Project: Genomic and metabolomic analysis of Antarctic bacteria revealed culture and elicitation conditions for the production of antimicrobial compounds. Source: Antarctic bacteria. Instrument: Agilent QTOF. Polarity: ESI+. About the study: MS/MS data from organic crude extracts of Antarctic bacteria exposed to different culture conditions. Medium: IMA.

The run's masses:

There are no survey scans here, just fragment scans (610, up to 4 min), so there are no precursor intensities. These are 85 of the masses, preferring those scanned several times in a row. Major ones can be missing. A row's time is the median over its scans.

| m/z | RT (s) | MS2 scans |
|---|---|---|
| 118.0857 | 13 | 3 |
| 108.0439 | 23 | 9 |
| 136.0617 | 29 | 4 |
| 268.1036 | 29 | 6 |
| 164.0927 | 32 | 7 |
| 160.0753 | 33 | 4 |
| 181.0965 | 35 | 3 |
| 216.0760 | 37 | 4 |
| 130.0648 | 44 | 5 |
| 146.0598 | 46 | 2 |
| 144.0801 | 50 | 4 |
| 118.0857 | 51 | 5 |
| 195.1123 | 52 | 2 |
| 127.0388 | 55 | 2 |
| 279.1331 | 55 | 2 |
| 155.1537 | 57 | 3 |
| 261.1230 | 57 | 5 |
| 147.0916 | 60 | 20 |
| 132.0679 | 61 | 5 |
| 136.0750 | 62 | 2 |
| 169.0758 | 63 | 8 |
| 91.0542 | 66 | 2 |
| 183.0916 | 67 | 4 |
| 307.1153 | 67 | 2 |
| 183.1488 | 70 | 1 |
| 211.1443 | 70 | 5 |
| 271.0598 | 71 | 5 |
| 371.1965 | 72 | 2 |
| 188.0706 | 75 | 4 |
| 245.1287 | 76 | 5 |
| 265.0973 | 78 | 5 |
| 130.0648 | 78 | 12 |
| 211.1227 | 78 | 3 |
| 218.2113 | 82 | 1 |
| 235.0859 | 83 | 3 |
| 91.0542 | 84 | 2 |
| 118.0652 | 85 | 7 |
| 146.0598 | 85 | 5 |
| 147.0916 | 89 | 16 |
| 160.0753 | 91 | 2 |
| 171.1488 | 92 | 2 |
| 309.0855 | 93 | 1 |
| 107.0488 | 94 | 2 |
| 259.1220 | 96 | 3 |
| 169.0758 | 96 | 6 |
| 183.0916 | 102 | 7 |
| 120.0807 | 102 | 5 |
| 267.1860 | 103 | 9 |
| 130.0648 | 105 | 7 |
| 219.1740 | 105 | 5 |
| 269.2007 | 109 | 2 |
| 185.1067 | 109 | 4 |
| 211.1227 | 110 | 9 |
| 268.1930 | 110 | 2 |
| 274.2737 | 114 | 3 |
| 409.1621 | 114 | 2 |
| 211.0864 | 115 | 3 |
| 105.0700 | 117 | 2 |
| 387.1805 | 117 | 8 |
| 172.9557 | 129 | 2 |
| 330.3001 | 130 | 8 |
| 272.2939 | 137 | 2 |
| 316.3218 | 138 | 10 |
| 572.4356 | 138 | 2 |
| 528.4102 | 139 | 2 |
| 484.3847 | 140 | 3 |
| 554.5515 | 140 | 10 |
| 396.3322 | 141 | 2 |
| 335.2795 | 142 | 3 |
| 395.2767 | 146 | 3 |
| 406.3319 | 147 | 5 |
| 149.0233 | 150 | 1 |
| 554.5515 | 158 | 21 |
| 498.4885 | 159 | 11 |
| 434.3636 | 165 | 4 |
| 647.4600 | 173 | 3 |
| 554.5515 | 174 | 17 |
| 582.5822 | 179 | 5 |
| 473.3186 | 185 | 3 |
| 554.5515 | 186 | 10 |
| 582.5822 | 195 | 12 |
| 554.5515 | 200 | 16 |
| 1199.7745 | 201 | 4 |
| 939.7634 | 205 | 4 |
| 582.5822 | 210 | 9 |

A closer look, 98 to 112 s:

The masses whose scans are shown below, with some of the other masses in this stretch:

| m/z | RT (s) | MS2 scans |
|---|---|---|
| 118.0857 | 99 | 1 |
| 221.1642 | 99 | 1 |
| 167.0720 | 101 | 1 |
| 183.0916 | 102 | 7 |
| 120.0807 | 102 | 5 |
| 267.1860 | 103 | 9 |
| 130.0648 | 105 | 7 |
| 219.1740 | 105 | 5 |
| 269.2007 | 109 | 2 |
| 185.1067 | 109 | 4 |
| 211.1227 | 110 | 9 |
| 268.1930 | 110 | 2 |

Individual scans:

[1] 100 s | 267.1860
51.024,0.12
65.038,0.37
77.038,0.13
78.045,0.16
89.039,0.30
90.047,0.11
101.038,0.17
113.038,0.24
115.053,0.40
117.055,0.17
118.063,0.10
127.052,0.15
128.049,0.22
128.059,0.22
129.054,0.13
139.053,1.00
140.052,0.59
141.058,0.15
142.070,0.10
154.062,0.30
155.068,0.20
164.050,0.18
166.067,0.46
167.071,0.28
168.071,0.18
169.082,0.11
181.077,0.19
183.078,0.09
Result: Likely calcium adduct ion: CaC14H29NO+.

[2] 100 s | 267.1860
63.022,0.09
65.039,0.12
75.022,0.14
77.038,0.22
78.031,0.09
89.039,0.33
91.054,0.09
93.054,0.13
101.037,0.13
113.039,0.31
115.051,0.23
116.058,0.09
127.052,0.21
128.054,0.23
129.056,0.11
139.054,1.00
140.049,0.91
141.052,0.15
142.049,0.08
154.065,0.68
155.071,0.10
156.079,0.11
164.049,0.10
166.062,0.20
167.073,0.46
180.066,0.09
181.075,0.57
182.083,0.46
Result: Likely calcium adduct ion: CaC14H29NO+.

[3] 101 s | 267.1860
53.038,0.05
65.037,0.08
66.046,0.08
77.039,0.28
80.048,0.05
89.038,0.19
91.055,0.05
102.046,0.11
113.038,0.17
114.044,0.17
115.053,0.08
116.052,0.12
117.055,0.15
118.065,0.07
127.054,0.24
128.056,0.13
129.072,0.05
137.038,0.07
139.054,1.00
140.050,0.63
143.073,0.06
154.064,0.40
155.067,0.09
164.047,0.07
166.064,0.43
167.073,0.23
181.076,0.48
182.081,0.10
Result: Likely calcium adduct ion: CaC14H29NO+.

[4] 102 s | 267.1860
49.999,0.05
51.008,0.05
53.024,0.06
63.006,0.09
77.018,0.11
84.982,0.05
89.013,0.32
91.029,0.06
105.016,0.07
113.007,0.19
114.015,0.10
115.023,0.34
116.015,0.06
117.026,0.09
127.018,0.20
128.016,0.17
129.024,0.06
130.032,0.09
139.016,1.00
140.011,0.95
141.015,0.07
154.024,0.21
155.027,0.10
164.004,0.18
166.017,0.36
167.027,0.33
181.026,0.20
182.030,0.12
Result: Ion formula probably C18H23N2+. A better scan would help confirm this. Some main peaks are unassigned, so the spectrum may be mixed.

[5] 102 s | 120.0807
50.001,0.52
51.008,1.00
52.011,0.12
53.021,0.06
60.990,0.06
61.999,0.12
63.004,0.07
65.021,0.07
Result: Composition C8H10N+; not identified further. A better scan would help confirm this. Some main peaks are unassigned, so the spectrum may be mixed.

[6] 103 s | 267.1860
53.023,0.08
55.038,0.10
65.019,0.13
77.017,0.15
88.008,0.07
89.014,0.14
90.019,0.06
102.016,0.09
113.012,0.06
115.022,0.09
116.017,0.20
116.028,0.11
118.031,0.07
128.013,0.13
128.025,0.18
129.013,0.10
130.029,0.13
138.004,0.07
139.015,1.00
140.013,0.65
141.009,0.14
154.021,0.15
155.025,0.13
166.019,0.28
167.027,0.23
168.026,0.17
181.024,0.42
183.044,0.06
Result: Ion formula probably C18H23N2+. A better scan would help confirm this. Some main peaks are unassigned, so the spectrum may be mixed.

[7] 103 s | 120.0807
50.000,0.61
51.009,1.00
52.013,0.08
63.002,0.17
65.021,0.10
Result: Composition C8H10N+; not identified further. A better scan would help confirm this.

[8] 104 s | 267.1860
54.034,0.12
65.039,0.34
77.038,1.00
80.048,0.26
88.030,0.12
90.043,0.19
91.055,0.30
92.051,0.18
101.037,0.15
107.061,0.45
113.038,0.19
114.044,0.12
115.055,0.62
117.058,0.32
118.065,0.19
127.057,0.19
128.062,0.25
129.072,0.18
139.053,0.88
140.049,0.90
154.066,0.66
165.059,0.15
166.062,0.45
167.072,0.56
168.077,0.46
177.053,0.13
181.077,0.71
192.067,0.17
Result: Composition C18H23N2+; not identified further. A better scan would help confirm this.
Fragment ions: 181.077: C12H9N2+ (loss of C6H14); 140.049: C10H6N+ (loss of C8H17N); 139.053: C11H7+ (loss of C7H16N2); 118.065: C8H8N+ (loss of C10H15N); 115.055: C9H7+ (loss of C9H16N2); 113.038: C9H5+ (loss of C9H18N2); 107.061: C6H7N2+ (loss of C12H16); 101.037: C8H5+ (loss of C10H18N2); 92.051: C6H6N+ (loss of C12H17N); 91.055: C7H7+ (loss of C11H16N2); 80.048: C5H6N+ (loss of C13H17N); 77.038: C6H5+ (loss of C12H18N2); 65.039: C5H5+; 54.034: C3H4N+

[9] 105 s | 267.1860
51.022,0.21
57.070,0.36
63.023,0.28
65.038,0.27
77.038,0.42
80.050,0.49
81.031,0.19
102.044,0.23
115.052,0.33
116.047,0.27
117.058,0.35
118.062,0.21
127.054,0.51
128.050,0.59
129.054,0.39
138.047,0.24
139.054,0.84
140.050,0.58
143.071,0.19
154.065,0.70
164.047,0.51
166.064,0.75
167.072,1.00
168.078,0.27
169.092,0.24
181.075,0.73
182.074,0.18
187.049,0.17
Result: Composition C18H23N2+; not identified further. A better scan would help confirm this.
Fragment ions: 181.075: C12H9N2+ (loss of C6H14); 166.064: C12H8N+ (loss of C6H15N); 154.065: C11H8N+ (loss of C7H15N); 140.050: C10H6N+ (loss of C8H17N); 139.054: C11H7+ (loss of C7H16N2); 128.050: C9H6N+ (loss of C9H17N); 127.054: C10H7+ (loss of C8H16N2); 80.050: C5H6N+ (loss of C13H17N); 77.038: C6H5+ (loss of C12H18N2); 65.038: C5H5+; 63.023: C5H3+; 57.070: C4H9+; 51.022: C4H3+

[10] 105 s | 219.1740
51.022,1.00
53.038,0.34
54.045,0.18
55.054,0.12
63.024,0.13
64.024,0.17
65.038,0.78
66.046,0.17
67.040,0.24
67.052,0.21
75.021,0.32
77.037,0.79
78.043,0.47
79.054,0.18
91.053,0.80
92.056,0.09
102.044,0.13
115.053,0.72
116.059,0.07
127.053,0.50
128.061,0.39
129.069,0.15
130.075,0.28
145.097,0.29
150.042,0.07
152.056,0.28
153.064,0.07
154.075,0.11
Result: C15H23O+; most likely C15H22O as [M+H]+. No structure assigned. A better scan would help confirm this.
Fragment ions: 115.053: C9H7+; 91.053: C7H7+ (loss of C8H16O); 79.054: C6H7+ (loss of C9H16O); 65.038: C5H5+ (loss of C10H18O); 63.024: C5H3+ (loss of C10H20O); 55.054: C4H7+ (loss of C11H16O); 53.038: C4H5+ (loss of C11H18O); 51.022: C4H3+ (loss of C11H20O)

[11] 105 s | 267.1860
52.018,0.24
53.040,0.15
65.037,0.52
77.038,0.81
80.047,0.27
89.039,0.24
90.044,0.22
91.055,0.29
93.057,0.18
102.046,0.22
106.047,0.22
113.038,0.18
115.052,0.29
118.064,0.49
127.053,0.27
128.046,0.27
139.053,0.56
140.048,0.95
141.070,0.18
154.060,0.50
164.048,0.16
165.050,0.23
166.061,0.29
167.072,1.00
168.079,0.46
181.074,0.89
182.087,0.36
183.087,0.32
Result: Ion formula probably C18H23N2+.
Possible structures for C18H22N2 [M+H]+ (probability): CC(C)CC(C)N=C1C=CC(=Nc2ccccc2)C=C1 0.43; 1-N-hexyl-4-N-phenylcyclohexa-2,5-diene-1,4-diimine, CCCCCCN=C1C=CC(=Nc2ccccc2)C=C1 0.06; none of these 0.51
Fragment ions: 181.074: C12H9N2+ (loss of C6H14); 168.079: C12H10N+ (loss of C6H13N); 141.070: C11H9+ (loss of C7H14N2); 140.048: C10H6N+ (loss of C8H17N); 139.053: C11H7+ (loss of C7H16N2); 127.053: C10H7+ (loss of C8H16N2); 118.064: C8H8N+ (loss of C10H15N); 115.052: C9H7+ (loss of C9H16N2); 113.038: C9H5+ (loss of C9H18N2); 91.055: C7H7+ (loss of C11H16N2); 89.039: C7H5+ (loss of C11H18N2); 77.038: C6H5+ (loss of C12H18N2); 65.037: C5H5+; 53.040: C4H5+; 52.018: C3H2N+

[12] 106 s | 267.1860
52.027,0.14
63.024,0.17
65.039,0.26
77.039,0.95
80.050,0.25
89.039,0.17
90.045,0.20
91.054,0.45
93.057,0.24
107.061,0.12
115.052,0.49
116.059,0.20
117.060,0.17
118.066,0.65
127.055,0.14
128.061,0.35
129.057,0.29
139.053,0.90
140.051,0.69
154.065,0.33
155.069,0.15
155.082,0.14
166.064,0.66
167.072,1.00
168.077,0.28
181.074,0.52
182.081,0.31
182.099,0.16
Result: Likely calcium adduct ion: CaC14H29NO+.

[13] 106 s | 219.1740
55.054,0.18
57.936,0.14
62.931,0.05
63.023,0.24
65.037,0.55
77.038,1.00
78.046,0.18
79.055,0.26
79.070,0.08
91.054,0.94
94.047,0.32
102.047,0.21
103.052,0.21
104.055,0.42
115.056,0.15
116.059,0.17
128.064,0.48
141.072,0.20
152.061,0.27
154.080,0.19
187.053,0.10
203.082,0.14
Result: C15H23O+; most likely C15H22O as [M+H]+. No structure assigned. A better scan would help confirm this.
Fragment ions: 91.054: C7H7+ (loss of C8H16O); 79.055: C6H7+ (loss of C9H16O); 77.038: C6H5+ (loss of C9H18O); 65.037: C5H5+ (loss of C10H18O); 63.023: C5H3+ (loss of C10H20O); 55.054: C4H7+ (loss of C11H16O)

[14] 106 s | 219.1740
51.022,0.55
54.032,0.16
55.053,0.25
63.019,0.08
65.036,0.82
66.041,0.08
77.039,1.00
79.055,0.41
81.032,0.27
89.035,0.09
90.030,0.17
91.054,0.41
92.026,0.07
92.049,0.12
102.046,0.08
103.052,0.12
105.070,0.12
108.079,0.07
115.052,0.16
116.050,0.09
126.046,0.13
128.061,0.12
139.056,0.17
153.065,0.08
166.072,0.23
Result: C15H23O+; most likely C15H22O as [M+H]+. No structure assigned. A better scan would help confirm this.
Fragment ions: 105.070: C8H9+ (loss of C7H14O); 91.054: C7H7+ (loss of C8H16O); 81.032: C5H5O+ (loss of C10H18); 79.055: C6H7+ (loss of C9H16O); 77.039: C6H5+ (loss of C9H18O); 55.053: C4H7+ (loss of C11H16O); 51.022: C4H3+ (loss of C11H20O)

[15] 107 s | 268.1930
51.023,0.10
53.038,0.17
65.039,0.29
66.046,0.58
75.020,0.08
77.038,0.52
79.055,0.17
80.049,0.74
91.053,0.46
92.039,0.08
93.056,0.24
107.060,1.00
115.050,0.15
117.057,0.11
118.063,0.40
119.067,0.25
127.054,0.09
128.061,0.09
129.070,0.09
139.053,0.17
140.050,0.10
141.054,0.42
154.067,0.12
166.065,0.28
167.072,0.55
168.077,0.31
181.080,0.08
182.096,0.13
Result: Fragments with one fitting formula: 79.055 C6H7+, 65.039 C5H5+, 51.023 C4H3+.

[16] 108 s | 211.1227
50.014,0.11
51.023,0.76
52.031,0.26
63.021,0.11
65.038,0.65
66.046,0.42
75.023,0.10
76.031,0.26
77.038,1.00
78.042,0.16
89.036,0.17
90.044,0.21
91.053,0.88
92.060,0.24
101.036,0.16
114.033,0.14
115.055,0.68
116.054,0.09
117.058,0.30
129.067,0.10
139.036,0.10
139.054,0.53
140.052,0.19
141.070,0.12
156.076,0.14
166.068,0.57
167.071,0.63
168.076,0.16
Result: C14H15N2+; most likely C14H14N2 as [M+H]+. No structure assigned.
Possible structures for C14H14N2 [M+H]+ (probability): N,N-diphenylaziridin-1-amine, c1ccc(N(c2ccccc2)N2CC2)cc1 0.07; 2-ethenyl-1,1-diphenylhydrazine, C=CNN(c1ccccc1)c1ccccc1 0.05; none of these 0.88
Fragment ions: 141.070: C11H9+ (loss of C3H6N2); 139.054: C11H7+ (loss of C3H8N2); 115.055: C9H7+ (loss of C5H8N2); 91.053: C7H7+ (loss of C7H8N2); 77.038: C6H5+ (loss of C8H10N2); 65.038: C5H5+ (loss of C9H10N2); 63.021: C5H3+ (loss of C9H12N2); 51.023: C4H3+ (loss of C10H12N2)

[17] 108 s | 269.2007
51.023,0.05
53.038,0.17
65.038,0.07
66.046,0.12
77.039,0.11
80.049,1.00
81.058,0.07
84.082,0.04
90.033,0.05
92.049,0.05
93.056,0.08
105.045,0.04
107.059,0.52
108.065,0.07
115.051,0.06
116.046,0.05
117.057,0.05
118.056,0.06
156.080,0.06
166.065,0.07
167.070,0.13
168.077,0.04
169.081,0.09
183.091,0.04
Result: Likely 6PPD, CC(C)CC(C)Nc1ccc(Nc2ccccc2)cc1 (C18H24N2, [M+H]+). Likely class: Organonitrogen compounds.
Possible structures for C18H24N2 [M+H]+ (probability): 6PPD, CC(C)CC(C)Nc1ccc(Nc2ccccc2)cc1 0.88; 4-N-hexan-2-yl-1-N-phenylbenzene-1,4-diamine, CCCCC(C)Nc1ccc(Nc2ccccc2)cc1 0.04; none of these 0.08
Fragment ions: 183.091: C12H11N2+ (loss of C6H14); 156.080: C11H10N+ (loss of C7H15N); 107.059: C6H7N2+ (loss of C12H18); 105.045: C6H5N2+ (loss of C12H20); 92.049: C6H6N+ (loss of C12H19N); 90.033: C6H4N+ (loss of C12H21N); 80.049: C5H6N+ (loss of C13H19N); 77.039: C6H5+ phenyl; 65.038: C5H5+; 53.038: C4H5+; 51.023: C4H3+

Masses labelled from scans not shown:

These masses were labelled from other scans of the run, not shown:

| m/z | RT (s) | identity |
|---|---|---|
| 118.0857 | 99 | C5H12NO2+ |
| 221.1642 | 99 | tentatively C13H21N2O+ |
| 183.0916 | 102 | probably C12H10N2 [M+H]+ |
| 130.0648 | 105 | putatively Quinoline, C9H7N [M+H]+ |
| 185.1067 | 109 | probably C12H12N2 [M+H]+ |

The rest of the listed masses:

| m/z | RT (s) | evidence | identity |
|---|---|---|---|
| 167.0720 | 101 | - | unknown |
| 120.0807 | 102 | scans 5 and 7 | probably C8H10N+ (the spectrum may be mixed) |
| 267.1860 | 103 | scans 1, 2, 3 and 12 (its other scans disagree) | probably a calcium adduct ion |
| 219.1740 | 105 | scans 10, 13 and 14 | probably C15H22O [M+H]+ |
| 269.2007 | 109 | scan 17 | likely 6PPD, C18H24N2 [M+H]+, usually a lab contaminant |
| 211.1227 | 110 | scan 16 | probably C14H14N2 [M+H]+ |
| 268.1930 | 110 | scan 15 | unknown |